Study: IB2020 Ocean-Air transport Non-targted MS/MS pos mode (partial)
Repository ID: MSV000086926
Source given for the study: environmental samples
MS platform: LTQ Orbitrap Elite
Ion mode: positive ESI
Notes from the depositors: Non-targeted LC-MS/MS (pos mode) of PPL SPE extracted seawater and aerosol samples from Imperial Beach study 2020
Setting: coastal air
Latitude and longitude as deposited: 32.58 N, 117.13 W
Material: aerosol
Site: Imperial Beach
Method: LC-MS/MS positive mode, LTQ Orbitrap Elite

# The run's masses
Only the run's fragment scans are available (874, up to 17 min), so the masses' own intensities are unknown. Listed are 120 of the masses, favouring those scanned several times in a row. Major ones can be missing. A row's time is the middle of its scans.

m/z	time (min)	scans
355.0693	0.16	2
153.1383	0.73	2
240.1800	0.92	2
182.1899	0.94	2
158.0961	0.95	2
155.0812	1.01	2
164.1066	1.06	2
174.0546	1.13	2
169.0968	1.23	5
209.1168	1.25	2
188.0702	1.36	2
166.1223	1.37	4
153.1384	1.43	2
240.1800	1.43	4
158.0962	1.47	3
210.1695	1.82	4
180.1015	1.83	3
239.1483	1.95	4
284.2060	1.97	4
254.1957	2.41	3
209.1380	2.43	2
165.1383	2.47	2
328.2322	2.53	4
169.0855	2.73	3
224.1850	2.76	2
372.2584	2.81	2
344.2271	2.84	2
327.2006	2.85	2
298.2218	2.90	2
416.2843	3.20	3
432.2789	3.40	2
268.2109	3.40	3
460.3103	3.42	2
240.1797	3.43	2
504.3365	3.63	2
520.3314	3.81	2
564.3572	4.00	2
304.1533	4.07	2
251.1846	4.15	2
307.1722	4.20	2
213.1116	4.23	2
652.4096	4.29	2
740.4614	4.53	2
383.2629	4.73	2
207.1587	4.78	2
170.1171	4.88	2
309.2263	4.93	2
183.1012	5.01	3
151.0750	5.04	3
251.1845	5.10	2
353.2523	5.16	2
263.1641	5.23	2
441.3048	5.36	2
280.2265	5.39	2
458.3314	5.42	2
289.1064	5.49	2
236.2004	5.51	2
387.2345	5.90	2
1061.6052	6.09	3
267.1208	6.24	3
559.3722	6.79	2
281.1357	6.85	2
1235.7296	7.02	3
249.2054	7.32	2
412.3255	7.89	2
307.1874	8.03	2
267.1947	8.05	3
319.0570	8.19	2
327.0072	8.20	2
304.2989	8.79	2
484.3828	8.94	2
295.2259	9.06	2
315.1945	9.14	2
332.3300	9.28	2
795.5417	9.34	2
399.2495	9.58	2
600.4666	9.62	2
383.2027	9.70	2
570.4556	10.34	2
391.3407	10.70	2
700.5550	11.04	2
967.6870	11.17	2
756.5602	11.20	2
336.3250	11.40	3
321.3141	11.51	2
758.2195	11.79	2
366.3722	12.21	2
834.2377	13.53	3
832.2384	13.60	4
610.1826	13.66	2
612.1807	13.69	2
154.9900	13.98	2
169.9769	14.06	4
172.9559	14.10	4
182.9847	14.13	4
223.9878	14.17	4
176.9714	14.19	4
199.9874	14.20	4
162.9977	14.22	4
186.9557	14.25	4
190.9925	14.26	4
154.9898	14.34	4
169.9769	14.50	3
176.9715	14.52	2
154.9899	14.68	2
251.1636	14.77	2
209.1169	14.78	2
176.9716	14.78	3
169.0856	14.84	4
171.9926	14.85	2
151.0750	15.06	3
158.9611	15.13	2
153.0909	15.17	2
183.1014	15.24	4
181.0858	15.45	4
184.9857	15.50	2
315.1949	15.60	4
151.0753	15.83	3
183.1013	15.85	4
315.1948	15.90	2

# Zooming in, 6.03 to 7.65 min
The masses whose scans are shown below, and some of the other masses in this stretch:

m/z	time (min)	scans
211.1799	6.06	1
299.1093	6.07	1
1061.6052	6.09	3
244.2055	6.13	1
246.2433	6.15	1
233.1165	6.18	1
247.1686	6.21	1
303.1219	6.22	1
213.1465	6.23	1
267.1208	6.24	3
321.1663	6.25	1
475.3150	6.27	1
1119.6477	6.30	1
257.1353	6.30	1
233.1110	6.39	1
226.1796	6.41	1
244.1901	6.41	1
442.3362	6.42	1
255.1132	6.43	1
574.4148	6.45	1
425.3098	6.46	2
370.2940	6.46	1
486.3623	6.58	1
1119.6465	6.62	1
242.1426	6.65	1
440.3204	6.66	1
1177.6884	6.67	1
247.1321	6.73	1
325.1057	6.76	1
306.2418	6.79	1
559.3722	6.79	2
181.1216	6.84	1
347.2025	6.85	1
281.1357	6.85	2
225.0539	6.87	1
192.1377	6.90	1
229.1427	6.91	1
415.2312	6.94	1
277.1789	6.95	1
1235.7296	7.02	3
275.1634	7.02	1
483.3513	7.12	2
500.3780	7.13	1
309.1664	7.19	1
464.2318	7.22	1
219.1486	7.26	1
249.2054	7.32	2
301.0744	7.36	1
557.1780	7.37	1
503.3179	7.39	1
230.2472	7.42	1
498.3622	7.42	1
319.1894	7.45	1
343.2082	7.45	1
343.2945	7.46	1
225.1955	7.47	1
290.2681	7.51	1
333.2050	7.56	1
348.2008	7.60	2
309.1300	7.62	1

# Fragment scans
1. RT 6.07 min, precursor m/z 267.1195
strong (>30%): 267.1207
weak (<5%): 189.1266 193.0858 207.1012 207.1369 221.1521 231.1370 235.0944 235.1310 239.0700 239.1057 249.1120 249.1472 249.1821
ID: Tentative composition C12H20NaO5+. The call may need more than this one scan.

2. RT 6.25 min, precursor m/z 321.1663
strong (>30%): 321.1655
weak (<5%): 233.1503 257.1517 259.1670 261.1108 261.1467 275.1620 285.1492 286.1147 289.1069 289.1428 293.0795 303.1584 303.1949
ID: Tentative composition C16H26NaO5+. A better scan would help confirm this.

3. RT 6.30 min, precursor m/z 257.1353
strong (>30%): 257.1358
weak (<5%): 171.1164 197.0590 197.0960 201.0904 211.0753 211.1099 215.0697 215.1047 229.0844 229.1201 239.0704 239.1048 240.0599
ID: The ion is C11H22NaO5+. Another ion of the same compound would help confirm this.

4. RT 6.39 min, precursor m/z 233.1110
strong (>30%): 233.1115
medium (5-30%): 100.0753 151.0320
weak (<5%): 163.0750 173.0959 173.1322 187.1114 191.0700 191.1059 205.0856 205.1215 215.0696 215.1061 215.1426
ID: Fragments with one fitting formula: 173.1322 C13H17+, 100.0753 C5H10NO+. No confident formula. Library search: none.

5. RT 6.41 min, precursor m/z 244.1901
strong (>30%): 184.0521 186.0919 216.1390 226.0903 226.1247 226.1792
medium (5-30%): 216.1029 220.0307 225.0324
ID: The ion is C13H26NO3+. A better scan would help confirm this.

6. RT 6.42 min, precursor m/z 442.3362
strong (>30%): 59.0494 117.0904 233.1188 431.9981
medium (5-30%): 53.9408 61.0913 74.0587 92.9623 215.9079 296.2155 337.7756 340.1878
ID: Tentative composition C21H48NO8+.

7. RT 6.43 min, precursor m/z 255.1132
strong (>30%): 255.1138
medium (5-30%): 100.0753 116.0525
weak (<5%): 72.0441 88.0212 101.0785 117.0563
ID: Tentatively diethylcarbamothioyl N,N-diethylcarbamate, CCN(CC)C(=O)OC(=S)N(CC)CC (C10H20N2O2S, [M+Na]+). Confidence 0.57.
Peak assignments: m/z 72.0441 C3H6NO+; m/z 88.0212 C3H6NS+; m/z 100.0753 C5H10NO+; m/z 116.0525 C5H10NS+; m/z 255.1138 C10H20N2NaO2S+ precursor

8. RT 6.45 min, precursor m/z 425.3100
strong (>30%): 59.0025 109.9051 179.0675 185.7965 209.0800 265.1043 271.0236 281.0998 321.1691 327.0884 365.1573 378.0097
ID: Tentative composition C21H45O8+. A better scan would help confirm this.

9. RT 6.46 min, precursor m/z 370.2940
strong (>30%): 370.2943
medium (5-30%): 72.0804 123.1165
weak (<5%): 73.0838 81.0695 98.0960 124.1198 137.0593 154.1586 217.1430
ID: The ion is C21H40NO4+. Confidence 1.00. Likely class: Fatty Acyls.
Peak assignments: m/z 72.0804 C4H10N+; m/z 81.0695 C6H9+; m/z 98.0960 C6H12N+; m/z 123.1165 C9H15+; m/z 154.1586 C10H20N+; m/z 217.1430 C11H21O4+; m/z 370.2943 C21H40NO4+ precursor

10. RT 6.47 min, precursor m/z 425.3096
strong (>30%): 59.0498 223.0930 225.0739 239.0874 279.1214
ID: Tentative composition C21H45O8+.

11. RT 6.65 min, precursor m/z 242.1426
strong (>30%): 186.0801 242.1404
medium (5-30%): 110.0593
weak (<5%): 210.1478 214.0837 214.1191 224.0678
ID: Mass differences fit C4H8 to 186.0801. No confident formula. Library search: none.

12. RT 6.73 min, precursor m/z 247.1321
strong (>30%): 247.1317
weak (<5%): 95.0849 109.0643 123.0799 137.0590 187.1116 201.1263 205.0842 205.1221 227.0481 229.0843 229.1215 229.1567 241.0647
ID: The ion is C15H19O3+. Confidence 0.99.
Peak assignments: m/z 95.0849 C7H11+; m/z 109.0643 C7H9O+; m/z 123.0799 C8H11O+; m/z 137.0590 C8H9O2+; m/z 187.1116 C13H15O+; m/z 201.1263 C14H17O+; m/z 205.0842 C12H13O3+; m/z 205.1221 C13H17O2+; m/z 229.1215 C15H17O2+; m/z 247.1317 C15H19O3+ precursor

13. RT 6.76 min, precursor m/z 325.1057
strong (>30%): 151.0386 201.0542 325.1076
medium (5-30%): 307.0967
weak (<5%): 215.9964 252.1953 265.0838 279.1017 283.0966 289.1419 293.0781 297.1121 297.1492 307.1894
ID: C19H17O5+; most likely C19H16O5 as [M+H]+. No structure assigned. Confidence 0.73.
Peak assignments: m/z 151.0386 C8H7O3+; m/z 201.0542 C12H9O3+; m/z 325.1076 C19H17O5+ precursor

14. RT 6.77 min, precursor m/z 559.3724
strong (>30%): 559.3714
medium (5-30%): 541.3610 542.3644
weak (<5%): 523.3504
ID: Tentative composition C32H51N2O6+. Confidence 0.57.
Possible structures for C32H50N2O6 [M+H]+ (probability): CC1CC(C)CC(C)C(O)C(C#N)=CC=CCC(C2CCCC2C(=O)N2CCOCC2)OC(=O)CC(O)C(C)C1 (0.12); CC1(C)CC(C(CC(=O)O)NC(=O)CON=C2C=C3CCC4C(CCC5(C)C4CCC5(C)O)C3(C)CC2)CCO1 (0.04); other (0.84)
Peak assignments: m/z 541.3610 C32H49N2O5+; m/z 559.3714 C32H51N2O6+ precursor

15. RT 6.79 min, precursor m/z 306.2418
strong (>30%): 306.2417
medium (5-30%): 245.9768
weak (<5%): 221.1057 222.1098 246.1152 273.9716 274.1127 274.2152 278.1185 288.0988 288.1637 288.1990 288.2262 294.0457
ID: Tentative composition C19H32NO2+.

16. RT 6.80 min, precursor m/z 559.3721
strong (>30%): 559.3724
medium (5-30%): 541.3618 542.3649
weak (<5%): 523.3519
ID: Tentative composition C32H51N2O6+. Confidence 0.57.
Possible structures for C32H50N2O6 [M+H]+ (probability): CC1CC(C)CC(C)C(O)C(C#N)=CC=CCC(C2CCCC2C(=O)N2CCOCC2)OC(=O)CC(O)C(C)C1 (0.12); CC1(C)CC(C(CC(=O)O)NC(=O)CON=C2C=C3CCC4C(CCC5(C)C4CCC5(C)O)C3(C)CC2)CCO1 (0.04); other (0.84)
Peak assignments: m/z 541.3618 C32H49N2O5+; m/z 559.3724 C32H51N2O6+ precursor

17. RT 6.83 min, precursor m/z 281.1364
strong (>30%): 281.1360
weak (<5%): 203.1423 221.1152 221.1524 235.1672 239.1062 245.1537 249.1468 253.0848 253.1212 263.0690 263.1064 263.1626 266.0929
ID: Tentative composition C15H21O5+. May be an in-source fragment.

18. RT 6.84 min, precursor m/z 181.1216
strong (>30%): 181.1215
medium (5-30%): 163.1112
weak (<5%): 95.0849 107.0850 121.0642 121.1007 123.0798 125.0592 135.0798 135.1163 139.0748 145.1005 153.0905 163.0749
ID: The ion is C11H17O2+. Confidence 1.00.
Possible structures for C11H16O2 [M+H]+ (probability): Dihydroactinidiolide, CC1(C)CCCC2(C)OC(=O)C=C12 (0.26); 4,4-dimethyl-2-(2-oxopropyl)cyclohex-2-en-1-one, CC(=O)CC1=CC(C)(C)CCC1=O (0.03); other (0.71)
Peak assignments: m/z 95.0849 C7H11+; m/z 107.0850 C8H11+; m/z 121.0642 C8H9O+; m/z 121.1007 C9H13+; m/z 123.0798 C8H11O+; m/z 125.0592 C7H9O2+; m/z 135.0798 C9H11O+; m/z 135.1163 C10H15+; m/z 139.0748 C8H11O2+; m/z 145.1005 C11H13+; m/z 153.0905 C9H13O2+; m/z 163.1112 C11H15O+; m/z 181.1215 C11H17O2+ precursor

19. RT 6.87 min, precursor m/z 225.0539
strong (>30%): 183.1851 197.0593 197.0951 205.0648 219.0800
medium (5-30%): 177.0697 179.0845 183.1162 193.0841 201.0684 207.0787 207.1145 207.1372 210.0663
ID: Mass differences fit CO to 197.0593. No confident formula. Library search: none.

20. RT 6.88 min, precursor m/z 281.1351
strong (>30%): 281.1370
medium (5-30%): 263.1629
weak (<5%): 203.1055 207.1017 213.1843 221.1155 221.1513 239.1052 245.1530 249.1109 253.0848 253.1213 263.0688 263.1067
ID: No confident formula. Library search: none.

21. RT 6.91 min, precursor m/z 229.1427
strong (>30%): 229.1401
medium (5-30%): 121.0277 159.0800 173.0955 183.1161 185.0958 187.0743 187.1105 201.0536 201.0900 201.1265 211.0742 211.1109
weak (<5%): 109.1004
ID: The ion is C12H21O4+. A better scan would help confirm this.

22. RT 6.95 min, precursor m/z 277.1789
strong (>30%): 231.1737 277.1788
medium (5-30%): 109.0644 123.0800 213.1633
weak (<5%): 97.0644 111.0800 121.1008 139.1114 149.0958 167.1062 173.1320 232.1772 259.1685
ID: Tentatively 13-Keto-8(14)-Podocarpen-18-oic acid, CC1(C(=O)O)CCCC2(C)C3CCC(=O)C=C3CCC12 (C17H24O3, [M+H]+). Confidence 0.60.
Possible structures for C17H24O3 [M+H]+ (probability): 13-Keto-8(14)-Podocarpen-18-oic acid, CC1(C(=O)O)CCCC2(C)C3CCC(=O)C=C3CCC12 (0.60); CC1(C(=O)O)CCC2C(CCC3=CC(=O)CCC32C)C1 (0.04); CC(C)=C1CC(C)(C(=O)O)C23CCCC12CC(=O)CC3 (0.03); other (0.33)
Peak assignments: m/z 97.0644 C6H9O+; m/z 109.0644 C7H9O+; m/z 111.0800 C7H11O+; m/z 121.1008 C9H13+; m/z 123.0800 C8H11O+; m/z 139.1114 C9H15O+; m/z 149.0958 C10H13O+; m/z 167.1062 C10H15O2+; m/z 173.1320 C13H17+; m/z 213.1633 C16H21+; m/z 231.1737 C16H23O+; m/z 259.1685 C17H23O2+; m/z 277.1788 C17H25O3+ precursor

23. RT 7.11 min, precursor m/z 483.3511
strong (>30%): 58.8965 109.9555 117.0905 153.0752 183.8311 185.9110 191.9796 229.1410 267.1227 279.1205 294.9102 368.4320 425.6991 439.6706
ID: The ion is C24H51O9+. A better scan would help confirm this.

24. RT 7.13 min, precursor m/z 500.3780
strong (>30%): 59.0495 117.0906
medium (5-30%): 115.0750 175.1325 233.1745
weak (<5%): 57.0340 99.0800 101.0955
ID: Likely PPG (8), CC(O)COC(C)COC(C)COC(C)COC(C)COC(C)COC(C)COC(C)CO (C24H50O9, [M+NH4]+). Confidence 0.72. Likely class: Organooxygen compounds.
Possible structures for C24H50O9 [M+NH4]+ (probability): PPG (8), CC(O)COC(C)COC(C)COC(C)COC(C)COC(C)COC(C)COC(C)CO (0.72); CC(O)COC(C)COC(C)COC(C)COCC(C)OCC(C)OCC(C)OCC(C)O (0.06); other (0.22)
Peak assignments: m/z 59.0495 C3H7O+; m/z 115.0750 C6H11O2+; m/z 117.0906 C6H13O2+; m/z 175.1325 C9H19O3+; m/z 233.1745 C12H25O4+

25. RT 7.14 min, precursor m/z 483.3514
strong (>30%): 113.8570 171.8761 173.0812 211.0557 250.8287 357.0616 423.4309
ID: The ion is C24H51O9+. A better scan would help confirm this.

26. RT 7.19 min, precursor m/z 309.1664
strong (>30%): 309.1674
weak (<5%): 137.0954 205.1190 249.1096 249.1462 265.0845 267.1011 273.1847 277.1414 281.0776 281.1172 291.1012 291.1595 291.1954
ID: Tentative composition C15H26NaO5+. A better scan would help confirm this.

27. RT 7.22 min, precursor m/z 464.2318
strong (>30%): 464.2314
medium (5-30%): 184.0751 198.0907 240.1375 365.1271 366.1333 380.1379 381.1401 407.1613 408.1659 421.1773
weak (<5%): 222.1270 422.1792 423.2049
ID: Tentative formulas, best first: C30H30N3O2+ 0.49. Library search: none.

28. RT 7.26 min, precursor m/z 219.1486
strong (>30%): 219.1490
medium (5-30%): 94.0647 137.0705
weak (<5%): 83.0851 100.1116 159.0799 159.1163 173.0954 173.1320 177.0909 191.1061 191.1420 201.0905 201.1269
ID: Likely 1-cyclohexyl-3-phenylurea, O=C(Nc1ccccc1)NC1CCCCC1 (C13H18N2O, [M+H]+). Confidence 0.76. Likely class: Benzene and substituted derivatives.
Possible structures for C13H18N2O [M+H]+ (probability): 1-cyclohexyl-3-phenylurea, O=C(Nc1ccccc1)NC1CCCCC1 (0.76); other (0.24)
Peak assignments: m/z 83.0851 C6H11+; m/z 94.0647 C6H8N+; m/z 100.1116 C6H14N+; m/z 137.0705 C7H9N2O+; m/z 159.0799 C11H11O+; m/z 159.1163 C12H15+; m/z 219.1490 C13H19N2O+ precursor

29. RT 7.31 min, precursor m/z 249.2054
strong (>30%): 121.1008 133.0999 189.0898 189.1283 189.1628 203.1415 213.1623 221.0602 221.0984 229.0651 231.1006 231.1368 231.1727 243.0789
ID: Tentative composition C13H29O4+. The call may need more than this one scan.

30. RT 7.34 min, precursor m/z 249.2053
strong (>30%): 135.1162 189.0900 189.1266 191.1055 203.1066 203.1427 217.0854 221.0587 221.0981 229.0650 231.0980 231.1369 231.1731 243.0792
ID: Tentative composition C13H29O4+. The call may need more than this one scan.

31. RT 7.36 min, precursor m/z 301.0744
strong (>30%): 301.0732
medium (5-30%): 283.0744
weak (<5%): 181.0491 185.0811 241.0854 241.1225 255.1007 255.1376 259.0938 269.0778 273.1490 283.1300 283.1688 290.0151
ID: Reads as calcium adduct ion (CaC12H20NO3Cl+). Confidence 0.58.

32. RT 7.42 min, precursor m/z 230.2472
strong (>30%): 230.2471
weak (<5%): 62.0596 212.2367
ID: C14H32NO+; most likely C14H31NO as [M+H]+. No structure assigned. A better scan would help confirm this. Confidence 0.82.
Possible structures for C14H31NO [M+H]+ (probability): 14-aminotetradecan-1-ol, NCCCCCCCCCCCCCCO (0.12); 12-(dimethylamino)dodecan-6-ol, CCCCCC(O)CCCCCCN(C)C (0.06); other (0.82)
Peak assignments: m/z 62.0596 C2H8NO+; m/z 212.2367 C14H30N+; m/z 230.2471 C14H32NO+ precursor

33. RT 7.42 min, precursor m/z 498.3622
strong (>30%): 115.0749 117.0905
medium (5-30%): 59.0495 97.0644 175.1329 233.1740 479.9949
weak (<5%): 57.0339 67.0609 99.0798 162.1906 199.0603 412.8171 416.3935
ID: C24H52NO9+; most likely C24H48O9 as [M+NH4]+. No structure assigned. Confidence 0.85. Likely class: Organooxygen compounds.
Peak assignments: m/z 57.0339 C3H5O+; m/z 59.0495 C3H7O+; m/z 97.0644 C6H9O+; m/z 115.0749 C6H11O2+; m/z 117.0905 C6H13O2+; m/z 175.1329 C9H19O3+; m/z 233.1740 C12H25O4+

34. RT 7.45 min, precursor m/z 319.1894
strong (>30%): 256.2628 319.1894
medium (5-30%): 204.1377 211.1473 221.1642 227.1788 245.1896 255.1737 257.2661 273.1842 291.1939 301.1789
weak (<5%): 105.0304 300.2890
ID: C19H27O4+; most likely C19H26O4 as [M+H]+. No structure assigned.

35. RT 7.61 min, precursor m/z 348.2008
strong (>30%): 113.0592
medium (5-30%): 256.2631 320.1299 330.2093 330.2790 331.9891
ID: Tentative composition C16H30NO7+. A better scan would help confirm this. Confidence 0.80.
Peak assignments: m/z 113.0592 C6H9O2+

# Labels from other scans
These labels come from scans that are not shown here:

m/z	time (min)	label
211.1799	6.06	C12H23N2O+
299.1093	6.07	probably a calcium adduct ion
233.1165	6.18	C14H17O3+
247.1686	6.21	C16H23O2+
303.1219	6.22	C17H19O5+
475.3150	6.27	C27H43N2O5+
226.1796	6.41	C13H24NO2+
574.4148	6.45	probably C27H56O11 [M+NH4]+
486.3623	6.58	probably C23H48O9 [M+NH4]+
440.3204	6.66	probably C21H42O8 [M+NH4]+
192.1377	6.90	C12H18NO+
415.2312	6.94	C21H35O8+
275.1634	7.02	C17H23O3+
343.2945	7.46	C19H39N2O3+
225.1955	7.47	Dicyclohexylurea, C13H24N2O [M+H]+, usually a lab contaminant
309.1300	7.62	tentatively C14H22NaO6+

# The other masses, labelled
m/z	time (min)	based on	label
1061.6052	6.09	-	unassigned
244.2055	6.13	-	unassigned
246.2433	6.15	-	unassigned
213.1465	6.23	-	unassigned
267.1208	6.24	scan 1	tentatively C12H20NaO5+
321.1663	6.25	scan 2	tentatively C16H26NaO5+
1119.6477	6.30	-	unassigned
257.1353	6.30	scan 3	probably C11H22NaO5+
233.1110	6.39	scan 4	unassigned
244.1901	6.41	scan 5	probably C13H26NO3+
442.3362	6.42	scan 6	tentatively C21H48NO8+
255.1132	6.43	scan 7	tentatively diethylcarbamothioyl N,N-diethylcarbamate, C10H20N2O2S [M+Na]+
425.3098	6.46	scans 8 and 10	tentatively C21H45O8+
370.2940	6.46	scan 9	C21H40NO4+
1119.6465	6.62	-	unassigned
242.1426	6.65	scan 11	unassigned
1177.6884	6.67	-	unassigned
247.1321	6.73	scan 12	C15H19O3+
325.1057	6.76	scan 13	probably C19H16O5 [M+H]+
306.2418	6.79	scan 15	tentatively C19H32NO2+
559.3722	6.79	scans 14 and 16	tentatively C32H51N2O6+
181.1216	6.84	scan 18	C11H17O2+
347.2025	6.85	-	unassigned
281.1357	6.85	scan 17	tentatively C15H21O5+
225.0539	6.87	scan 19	unassigned
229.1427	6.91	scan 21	probably C12H21O4+
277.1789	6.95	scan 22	tentatively 13-Keto-8(14)-Podocarpen-18-oic acid, C17H24O3 [M+H]+
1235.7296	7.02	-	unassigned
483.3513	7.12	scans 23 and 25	probably C24H51O9+
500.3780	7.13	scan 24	likely PPG (8), C24H50O9 [M+NH4]+, usually a lab contaminant
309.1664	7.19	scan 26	tentatively C15H26NaO5+
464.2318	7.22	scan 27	unassigned
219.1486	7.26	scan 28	likely 1-cyclohexyl-3-phenylurea, C13H18N2O [M+H]+
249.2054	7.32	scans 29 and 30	tentatively C13H29O4+
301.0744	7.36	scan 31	probably a calcium adduct ion
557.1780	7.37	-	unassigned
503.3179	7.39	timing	probably [M+Na]+ of the molecule that gives 498.3622 (C24H48O9)
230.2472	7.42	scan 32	probably C14H31NO [M+H]+
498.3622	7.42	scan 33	probably C24H48O9 [M+NH4]+
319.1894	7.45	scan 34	probably C19H26O4 [M+H]+
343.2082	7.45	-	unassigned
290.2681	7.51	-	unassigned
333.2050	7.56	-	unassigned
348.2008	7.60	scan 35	tentatively C16H30NO7+

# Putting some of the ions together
- At 7.42 min, 2 masses probably come from one molecule, C24H48O9: 498.3622 [M+NH4]+ and 503.3179 [M+Na]+.